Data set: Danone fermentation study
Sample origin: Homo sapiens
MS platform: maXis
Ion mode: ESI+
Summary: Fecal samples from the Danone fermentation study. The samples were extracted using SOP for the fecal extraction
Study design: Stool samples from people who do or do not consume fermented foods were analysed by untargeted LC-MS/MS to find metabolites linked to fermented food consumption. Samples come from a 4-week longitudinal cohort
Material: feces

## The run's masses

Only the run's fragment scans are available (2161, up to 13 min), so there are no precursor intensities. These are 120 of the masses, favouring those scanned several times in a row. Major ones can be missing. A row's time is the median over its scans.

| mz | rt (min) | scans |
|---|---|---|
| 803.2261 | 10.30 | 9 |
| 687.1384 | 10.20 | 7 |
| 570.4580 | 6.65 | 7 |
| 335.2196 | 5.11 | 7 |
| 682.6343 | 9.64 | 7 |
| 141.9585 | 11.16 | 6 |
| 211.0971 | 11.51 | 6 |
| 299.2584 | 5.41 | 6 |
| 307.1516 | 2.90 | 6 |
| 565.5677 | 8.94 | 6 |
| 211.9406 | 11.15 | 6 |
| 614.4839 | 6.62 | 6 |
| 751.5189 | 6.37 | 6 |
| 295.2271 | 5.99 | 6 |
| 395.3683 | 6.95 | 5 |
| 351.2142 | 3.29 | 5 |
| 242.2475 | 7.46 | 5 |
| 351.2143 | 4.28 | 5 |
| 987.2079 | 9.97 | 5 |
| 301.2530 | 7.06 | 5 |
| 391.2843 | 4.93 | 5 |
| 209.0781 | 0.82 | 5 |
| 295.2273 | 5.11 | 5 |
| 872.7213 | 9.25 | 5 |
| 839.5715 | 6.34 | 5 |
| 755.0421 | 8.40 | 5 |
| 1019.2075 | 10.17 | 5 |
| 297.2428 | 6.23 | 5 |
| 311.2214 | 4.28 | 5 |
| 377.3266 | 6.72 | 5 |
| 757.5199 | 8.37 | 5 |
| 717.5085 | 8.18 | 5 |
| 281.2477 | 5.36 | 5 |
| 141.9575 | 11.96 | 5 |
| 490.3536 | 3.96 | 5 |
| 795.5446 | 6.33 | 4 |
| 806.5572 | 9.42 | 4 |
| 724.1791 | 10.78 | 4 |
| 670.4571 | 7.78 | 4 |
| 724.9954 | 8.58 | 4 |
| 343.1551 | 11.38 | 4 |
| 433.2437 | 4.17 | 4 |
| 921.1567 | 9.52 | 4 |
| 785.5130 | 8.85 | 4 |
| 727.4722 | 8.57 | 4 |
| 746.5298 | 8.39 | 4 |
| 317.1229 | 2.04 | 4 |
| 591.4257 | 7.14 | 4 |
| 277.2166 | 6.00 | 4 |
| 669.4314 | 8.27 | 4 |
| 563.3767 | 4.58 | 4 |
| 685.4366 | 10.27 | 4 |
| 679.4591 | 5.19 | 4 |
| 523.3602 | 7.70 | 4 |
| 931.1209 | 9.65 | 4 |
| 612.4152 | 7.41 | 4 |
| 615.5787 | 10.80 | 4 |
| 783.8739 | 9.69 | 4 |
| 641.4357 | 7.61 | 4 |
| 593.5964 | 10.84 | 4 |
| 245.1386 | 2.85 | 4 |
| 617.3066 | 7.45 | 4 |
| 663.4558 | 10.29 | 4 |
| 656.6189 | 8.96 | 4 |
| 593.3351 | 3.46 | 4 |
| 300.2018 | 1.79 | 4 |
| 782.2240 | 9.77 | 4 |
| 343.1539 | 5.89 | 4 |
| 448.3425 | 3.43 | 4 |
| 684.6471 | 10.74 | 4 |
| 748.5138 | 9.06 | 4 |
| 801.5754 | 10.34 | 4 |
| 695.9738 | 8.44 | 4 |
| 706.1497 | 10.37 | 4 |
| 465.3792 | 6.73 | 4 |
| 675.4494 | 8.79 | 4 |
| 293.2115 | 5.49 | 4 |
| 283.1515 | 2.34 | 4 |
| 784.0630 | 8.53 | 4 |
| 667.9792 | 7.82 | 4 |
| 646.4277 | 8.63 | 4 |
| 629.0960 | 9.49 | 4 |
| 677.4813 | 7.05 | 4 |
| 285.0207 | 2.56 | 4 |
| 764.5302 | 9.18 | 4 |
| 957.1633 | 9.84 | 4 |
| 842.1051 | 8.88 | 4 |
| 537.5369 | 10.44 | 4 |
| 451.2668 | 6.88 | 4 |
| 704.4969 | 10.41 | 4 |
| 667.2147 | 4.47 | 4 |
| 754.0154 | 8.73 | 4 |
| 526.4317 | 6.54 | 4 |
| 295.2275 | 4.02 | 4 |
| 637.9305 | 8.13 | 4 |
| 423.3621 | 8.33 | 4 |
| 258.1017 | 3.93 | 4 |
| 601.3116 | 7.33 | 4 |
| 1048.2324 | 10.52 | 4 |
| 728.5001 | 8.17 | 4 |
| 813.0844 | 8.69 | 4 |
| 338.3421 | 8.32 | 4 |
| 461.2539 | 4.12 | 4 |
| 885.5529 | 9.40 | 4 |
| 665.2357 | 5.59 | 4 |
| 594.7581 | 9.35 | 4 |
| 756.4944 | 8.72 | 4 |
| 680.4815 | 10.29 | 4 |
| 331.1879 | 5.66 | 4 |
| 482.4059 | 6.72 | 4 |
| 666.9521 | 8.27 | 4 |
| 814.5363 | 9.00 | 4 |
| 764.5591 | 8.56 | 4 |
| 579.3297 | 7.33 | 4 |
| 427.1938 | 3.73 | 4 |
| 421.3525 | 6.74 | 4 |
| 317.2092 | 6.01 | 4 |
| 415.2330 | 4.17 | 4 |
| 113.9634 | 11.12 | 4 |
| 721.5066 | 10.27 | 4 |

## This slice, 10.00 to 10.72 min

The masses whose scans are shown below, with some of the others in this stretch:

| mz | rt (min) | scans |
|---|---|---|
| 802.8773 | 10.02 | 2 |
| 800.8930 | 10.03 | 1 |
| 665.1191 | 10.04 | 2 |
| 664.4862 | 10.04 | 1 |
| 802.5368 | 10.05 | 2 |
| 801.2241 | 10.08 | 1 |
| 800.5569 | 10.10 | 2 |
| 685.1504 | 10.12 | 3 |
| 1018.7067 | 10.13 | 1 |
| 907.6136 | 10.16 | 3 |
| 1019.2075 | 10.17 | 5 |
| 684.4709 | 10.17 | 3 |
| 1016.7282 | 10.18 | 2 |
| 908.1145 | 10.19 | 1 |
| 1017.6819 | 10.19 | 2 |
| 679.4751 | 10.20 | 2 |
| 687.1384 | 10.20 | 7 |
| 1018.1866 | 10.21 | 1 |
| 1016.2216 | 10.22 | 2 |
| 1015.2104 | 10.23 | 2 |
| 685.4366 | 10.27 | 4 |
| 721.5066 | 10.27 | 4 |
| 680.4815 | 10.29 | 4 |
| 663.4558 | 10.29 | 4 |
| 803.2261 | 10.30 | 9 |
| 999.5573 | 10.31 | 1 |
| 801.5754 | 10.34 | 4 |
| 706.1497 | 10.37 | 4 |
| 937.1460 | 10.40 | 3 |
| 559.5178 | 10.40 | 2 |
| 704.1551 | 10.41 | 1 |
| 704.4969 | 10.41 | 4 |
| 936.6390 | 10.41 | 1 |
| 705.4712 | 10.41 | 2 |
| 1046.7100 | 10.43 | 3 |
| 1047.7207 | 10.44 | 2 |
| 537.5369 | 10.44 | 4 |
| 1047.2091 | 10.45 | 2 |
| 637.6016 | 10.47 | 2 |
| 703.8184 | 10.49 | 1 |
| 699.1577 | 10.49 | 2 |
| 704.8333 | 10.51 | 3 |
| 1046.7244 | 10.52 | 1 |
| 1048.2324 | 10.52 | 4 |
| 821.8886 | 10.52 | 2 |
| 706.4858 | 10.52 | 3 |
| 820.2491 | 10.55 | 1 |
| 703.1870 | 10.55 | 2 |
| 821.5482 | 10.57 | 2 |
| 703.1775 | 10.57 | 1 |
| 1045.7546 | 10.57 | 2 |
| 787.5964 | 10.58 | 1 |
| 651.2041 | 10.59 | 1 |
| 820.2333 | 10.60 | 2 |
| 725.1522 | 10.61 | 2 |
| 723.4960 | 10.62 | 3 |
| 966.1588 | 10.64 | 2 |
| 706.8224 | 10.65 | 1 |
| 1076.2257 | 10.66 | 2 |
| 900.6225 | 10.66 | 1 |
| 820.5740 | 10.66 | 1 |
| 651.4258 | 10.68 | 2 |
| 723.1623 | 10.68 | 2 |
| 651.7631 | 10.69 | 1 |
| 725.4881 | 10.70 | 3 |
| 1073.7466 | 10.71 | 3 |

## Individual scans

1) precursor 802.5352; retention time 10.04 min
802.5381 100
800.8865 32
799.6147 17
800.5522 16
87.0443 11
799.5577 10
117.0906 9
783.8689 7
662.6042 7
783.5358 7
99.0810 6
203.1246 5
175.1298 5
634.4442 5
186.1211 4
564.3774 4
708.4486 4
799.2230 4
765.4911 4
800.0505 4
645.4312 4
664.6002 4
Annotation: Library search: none. No confident formula. By mass alone: 99.0810 C6H11O+, 87.0443 C4H7O2+.

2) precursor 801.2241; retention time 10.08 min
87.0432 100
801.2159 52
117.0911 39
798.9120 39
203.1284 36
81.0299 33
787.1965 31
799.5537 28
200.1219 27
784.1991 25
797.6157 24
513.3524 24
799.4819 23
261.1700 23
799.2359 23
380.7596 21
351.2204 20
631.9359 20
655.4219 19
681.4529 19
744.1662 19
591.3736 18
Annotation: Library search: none. No confident formula. Mass differences fit NH3 to 784.1991. By mass alone: 117.0911 C6H13O2+.

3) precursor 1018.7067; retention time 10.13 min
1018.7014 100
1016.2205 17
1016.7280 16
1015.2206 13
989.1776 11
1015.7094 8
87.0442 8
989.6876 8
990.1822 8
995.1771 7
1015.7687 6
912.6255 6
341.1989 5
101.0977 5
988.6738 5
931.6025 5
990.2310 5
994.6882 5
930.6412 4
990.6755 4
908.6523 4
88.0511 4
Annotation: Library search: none. No confident formula. Mass differences fit C2H4 to 990.6755. By mass alone: 87.0442 C4H7O2+.

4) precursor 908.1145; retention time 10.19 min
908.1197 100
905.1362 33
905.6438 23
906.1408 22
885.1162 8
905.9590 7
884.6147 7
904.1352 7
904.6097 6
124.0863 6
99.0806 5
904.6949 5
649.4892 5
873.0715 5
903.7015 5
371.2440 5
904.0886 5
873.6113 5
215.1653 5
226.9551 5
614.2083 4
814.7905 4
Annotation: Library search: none. No confident formula. By mass alone: 124.0863 C6H10N3+, 99.0806 C6H11O+.

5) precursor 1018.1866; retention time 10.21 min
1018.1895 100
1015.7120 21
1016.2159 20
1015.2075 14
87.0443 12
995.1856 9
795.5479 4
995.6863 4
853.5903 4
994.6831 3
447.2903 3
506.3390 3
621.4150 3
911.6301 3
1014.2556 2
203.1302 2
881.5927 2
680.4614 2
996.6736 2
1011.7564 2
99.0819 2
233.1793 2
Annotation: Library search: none. No confident formula. By mass alone: 87.0443 C4H7O2+.

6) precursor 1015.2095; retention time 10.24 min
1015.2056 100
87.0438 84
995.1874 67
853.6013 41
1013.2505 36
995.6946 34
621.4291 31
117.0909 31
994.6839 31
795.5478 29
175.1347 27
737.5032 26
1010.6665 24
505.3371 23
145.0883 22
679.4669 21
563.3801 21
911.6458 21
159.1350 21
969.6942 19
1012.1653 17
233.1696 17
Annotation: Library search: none. No confident formula. By mass alone: 117.0909 C6H13O2+, 87.0438 C4H7O2+.

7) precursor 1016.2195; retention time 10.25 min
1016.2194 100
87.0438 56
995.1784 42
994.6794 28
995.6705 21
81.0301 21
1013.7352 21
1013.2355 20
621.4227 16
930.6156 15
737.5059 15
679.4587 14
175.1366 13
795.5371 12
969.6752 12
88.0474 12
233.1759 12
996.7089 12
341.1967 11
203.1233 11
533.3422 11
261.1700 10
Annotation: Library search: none. No confident formula. By mass alone: 87.0438 C4H7O2+.

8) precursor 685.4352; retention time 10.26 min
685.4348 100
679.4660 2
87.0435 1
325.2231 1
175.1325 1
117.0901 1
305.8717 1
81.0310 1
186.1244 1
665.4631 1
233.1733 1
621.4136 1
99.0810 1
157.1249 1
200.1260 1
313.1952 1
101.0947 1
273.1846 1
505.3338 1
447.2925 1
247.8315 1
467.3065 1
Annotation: Tentative composition C42H63NaO4P+. This ion alone may not settle the call.

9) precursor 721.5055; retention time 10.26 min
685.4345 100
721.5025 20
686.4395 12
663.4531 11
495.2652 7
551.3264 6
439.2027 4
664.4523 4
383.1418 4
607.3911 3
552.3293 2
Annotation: Tentative composition C44H70N2O4P+. This ion alone may not settle the call. Some main peaks are unassigned, so the spectrum may be mixed.

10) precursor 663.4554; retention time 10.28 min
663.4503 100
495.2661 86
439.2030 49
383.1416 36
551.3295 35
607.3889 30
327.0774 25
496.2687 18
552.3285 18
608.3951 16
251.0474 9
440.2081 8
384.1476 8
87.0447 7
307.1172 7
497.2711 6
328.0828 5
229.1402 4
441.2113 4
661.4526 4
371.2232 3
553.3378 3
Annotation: Tris(2,4-di-tert-butylphenyl)phosphate, C42H63O4P, [M+H]+, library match (level 2). SMILES CC(C)(C)c1ccc(OP(=O)(Oc2ccc(C(C)(C)C)cc2C(C)(C)C)Oc2ccc(C(C)(C)C)cc2C(C)(C)C)c(C(C)(C)C)c1 Regioisomers cannot be ruled out by MS2.
Peak formulas, by exact mass:
- 663.4503: C42H64O4P+ precursor
- 607.3889: C38H56O4P+ (C4H8 lost)
- 551.3295: C34H48O4P+
- 495.2661: C30H40O4P+
- 439.2030: C26H32O4P+
- 383.1416: C22H24O4P+
- 327.0774: C18H16O4P+

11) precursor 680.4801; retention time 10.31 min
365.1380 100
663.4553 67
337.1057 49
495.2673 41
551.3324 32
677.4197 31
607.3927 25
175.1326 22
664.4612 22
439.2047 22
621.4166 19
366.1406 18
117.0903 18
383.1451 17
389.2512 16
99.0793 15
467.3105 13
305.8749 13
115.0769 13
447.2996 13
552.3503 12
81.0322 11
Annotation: Appears at about the same time as scan 10, and together they fit one molecule, C42H63O4P, as [M+H]+ there and [M+NH4]+ here. So this ion is probably C42H67NO4P+.

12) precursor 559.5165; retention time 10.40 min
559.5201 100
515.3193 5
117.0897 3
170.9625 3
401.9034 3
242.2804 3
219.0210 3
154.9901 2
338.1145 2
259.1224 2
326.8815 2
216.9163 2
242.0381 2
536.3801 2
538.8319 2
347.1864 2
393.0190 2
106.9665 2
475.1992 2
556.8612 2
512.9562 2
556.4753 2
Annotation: Composition C34H68N2NaO2+; not identified further. This ion alone may not settle the call.

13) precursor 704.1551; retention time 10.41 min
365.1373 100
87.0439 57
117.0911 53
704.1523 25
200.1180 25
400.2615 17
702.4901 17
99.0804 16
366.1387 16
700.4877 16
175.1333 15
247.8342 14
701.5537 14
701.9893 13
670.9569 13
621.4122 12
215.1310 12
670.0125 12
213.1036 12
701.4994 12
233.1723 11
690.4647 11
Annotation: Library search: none. No confident formula. By mass alone: 117.0911 C6H13O2+, 99.0804 C6H11O+, 87.0439 C4H7O2+.

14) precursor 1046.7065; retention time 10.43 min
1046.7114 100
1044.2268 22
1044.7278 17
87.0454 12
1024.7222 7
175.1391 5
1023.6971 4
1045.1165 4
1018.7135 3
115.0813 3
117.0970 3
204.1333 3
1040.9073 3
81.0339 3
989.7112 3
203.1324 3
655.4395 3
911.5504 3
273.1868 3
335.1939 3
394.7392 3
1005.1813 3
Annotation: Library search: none. No confident formula. Mass differences fit CO to 1018.7135. By mass alone: 81.0339 C5H5O+.

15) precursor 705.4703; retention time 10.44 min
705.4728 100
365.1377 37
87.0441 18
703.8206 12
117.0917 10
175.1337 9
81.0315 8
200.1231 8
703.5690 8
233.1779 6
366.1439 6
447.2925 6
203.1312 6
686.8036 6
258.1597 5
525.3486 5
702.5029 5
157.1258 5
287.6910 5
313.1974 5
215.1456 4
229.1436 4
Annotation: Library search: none. No confident formula. By mass alone: 117.0917 C6H13O2+, 87.0441 C4H7O2+.

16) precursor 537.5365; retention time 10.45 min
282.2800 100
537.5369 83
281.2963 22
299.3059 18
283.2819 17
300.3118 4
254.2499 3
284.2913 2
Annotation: Tentatively N-[2-(hexadecanoylamino)ethyl]hexadecanamide, CCCCCCCCCCCCCCCC(=O)NCCNC(=O)CCCCCCCCCCCCCCC or a related isomer (C34H68N2O2, [M+H]+). Likely class: Fatty Acyls.
Peak formulas, by exact mass:
- 537.5369: C34H69N2O2+ precursor
- 299.3059: C18H39N2O+
- 282.2800: C18H36NO+
- 281.2963: C18H37N2+

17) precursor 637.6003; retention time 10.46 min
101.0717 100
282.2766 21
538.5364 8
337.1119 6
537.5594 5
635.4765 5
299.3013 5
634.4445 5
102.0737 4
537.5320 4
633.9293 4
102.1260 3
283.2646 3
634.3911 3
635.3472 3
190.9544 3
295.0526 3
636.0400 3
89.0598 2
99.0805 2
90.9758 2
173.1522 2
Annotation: Reads as inorganic or metal-containing ion. This scan alone may not settle the call.

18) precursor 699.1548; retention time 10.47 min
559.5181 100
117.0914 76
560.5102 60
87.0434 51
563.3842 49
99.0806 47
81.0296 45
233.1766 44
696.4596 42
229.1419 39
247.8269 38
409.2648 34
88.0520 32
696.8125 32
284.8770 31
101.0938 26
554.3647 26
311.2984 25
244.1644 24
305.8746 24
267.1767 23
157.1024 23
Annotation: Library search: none. No confident formula. By mass alone: 117.0914 C6H13O2+, 99.0806 C6H11O+, 87.0434 C4H7O2+.

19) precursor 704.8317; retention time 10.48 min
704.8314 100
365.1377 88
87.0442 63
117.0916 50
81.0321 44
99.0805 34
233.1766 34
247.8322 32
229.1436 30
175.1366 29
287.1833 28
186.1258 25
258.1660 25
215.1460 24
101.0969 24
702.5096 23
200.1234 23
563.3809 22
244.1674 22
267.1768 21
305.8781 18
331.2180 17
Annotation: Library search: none. No confident formula. By mass alone: 117.0916 C6H13O2+, 99.0805 C6H11O+, 87.0442 C4H7O2+.

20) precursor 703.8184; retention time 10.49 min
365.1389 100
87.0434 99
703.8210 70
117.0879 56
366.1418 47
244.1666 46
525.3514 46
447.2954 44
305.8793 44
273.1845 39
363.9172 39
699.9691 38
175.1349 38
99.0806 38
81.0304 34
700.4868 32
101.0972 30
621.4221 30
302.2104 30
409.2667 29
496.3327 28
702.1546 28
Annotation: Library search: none. No confident formula. By mass alone: 99.0806 C6H11O+, 87.0434 C4H7O2+.

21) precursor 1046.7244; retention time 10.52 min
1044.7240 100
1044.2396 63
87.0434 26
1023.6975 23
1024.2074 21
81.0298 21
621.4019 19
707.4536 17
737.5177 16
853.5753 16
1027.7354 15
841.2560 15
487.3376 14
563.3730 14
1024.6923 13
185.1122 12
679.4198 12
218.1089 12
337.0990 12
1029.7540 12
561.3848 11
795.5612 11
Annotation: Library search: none. No confident formula. By mass alone: 87.0434 C4H7O2+.

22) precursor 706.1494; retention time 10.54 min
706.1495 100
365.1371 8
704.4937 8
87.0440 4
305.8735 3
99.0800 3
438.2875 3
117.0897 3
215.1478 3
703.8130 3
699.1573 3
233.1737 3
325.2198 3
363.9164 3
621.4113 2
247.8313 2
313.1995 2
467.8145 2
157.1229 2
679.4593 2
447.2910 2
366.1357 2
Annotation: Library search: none. No confident formula. By mass alone: 157.1229 C9H17O2+, 87.0440 C4H7O2+.

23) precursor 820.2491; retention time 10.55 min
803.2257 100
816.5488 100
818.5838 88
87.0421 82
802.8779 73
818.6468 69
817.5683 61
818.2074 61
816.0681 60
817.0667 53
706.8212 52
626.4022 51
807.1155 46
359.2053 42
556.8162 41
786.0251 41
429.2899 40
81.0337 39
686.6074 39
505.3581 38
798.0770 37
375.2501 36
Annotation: Tentative composition C34H46NO22+. This scan alone may not settle the call.

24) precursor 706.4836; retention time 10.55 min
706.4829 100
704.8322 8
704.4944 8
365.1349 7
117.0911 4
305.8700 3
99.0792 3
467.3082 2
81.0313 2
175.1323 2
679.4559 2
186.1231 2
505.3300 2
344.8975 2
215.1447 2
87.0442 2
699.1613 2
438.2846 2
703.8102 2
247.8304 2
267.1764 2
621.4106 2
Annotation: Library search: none. No confident formula. By mass alone: 117.0911 C6H13O2+, 87.0442 C4H7O2+.

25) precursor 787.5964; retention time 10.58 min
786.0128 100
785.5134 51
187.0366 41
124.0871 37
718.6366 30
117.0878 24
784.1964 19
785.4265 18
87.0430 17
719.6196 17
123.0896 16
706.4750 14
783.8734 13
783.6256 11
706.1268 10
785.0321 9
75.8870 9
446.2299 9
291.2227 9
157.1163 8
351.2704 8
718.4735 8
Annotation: Tentative composition C43H84N2O8P+.

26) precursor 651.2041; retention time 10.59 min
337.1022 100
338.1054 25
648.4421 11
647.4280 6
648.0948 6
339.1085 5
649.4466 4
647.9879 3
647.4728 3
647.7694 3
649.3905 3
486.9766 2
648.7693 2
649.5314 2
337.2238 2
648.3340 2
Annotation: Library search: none. Candidate ion formulas, none certain: C29H35N2O15+, score 0.12.

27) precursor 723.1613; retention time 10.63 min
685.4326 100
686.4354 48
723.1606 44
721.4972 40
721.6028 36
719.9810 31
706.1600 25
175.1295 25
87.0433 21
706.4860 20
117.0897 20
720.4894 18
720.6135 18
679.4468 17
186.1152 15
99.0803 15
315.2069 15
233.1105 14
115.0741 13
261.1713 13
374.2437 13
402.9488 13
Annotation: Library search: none. No confident formula. By mass alone: 99.0803 C6H11O+, 87.0433 C4H7O2+.

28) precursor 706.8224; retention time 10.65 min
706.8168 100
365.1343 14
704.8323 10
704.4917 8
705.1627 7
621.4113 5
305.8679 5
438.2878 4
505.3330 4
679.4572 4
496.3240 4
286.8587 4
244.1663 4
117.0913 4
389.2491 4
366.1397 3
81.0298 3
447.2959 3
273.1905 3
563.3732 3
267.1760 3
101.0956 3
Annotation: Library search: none. No confident formula. By mass alone: 117.0913 C6H13O2+.

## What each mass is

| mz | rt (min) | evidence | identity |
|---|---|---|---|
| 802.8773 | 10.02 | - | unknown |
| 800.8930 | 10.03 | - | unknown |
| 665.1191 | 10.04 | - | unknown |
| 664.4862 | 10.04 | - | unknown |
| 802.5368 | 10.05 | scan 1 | unknown |
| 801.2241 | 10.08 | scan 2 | unknown |
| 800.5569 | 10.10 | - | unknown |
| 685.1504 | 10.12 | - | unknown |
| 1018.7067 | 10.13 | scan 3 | unknown |
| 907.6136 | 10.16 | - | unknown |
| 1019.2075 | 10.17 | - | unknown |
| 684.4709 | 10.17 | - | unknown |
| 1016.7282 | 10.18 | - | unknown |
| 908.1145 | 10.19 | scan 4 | unknown |
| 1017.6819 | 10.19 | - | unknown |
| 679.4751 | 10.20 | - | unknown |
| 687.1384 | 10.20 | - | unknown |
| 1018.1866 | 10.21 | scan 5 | unknown |
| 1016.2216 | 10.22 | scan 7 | unknown |
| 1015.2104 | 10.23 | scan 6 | unknown |
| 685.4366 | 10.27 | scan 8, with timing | probably [M+Na]+ of the molecule that gives 663.4558 (putatively Tris(2,4-di-tert-butylphenyl)phosphate), usually a lab contaminant |
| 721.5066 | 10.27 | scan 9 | tentatively C44H70N2O4P+ (the spectrum may be mixed) |
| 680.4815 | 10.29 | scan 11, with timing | probably [M+NH4]+ of the molecule that gives 663.4558 (putatively Tris(2,4-di-tert-butylphenyl)phosphate), usually a lab contaminant |
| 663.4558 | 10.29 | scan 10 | putatively Tris(2,4-di-tert-butylphenyl)phosphate, C42H63O4P [M+H]+, usually a lab contaminant |
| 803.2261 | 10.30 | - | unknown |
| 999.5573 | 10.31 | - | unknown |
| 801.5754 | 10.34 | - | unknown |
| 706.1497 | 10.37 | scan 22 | unknown |
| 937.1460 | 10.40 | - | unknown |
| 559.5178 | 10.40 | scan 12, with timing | probably [M+Na]+ of the molecule that gives 537.5369 (tentatively N-[2-(hexadecanoylamino)ethyl]hexadecanamide or an isomer), usually a lab contaminant |
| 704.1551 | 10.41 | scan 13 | unknown |
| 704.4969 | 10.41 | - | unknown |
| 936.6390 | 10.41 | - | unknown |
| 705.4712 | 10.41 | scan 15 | unknown |
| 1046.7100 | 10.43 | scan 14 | unknown |
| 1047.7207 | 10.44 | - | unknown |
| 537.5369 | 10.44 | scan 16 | tentatively N-[2-(hexadecanoylamino)ethyl]hexadecanamide or an isomer, C34H68N2O2 [M+H]+, usually a lab contaminant |
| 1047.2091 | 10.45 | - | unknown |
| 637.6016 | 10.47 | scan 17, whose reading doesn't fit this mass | unknown |
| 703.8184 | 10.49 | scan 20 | unknown |
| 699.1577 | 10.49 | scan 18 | unknown |
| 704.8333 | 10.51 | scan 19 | unknown |
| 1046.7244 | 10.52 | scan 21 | unknown |
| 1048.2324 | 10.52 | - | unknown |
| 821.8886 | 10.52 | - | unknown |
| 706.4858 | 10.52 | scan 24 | unknown |
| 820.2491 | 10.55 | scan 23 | tentatively C34H46NO22+ |
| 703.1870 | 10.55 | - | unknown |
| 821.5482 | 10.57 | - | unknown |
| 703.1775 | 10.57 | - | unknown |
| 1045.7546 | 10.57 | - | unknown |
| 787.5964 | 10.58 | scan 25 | tentatively C43H84N2O8P+ |
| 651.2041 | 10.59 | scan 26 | unknown |
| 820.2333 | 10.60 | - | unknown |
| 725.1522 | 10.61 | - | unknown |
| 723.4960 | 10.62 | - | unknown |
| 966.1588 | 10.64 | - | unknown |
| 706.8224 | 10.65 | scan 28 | unknown |
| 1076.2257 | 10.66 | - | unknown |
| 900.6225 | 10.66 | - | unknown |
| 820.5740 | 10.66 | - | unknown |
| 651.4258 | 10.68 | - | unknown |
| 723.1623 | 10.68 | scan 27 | unknown |
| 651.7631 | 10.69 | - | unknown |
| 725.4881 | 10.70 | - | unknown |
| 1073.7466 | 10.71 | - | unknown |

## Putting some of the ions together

- At 10.29 min, 3 masses probably come from one molecule, putatively Tris(2,4-di-tert-butylphenyl)phosphate (C42H63O4P), usually a lab contaminant: 663.4558 [M+H]+, 685.4366 [M+Na]+ and 680.4815 [M+NH4]+.
- At 10.44 min, 2 masses probably come from one molecule, tentatively N-[2-(hexadecanoylamino)ethyl]hexadecanamide or an isomer (C34H68N2O2), usually a lab contaminant: 537.5369 [M+H]+ and 559.5178 [M+Na]+.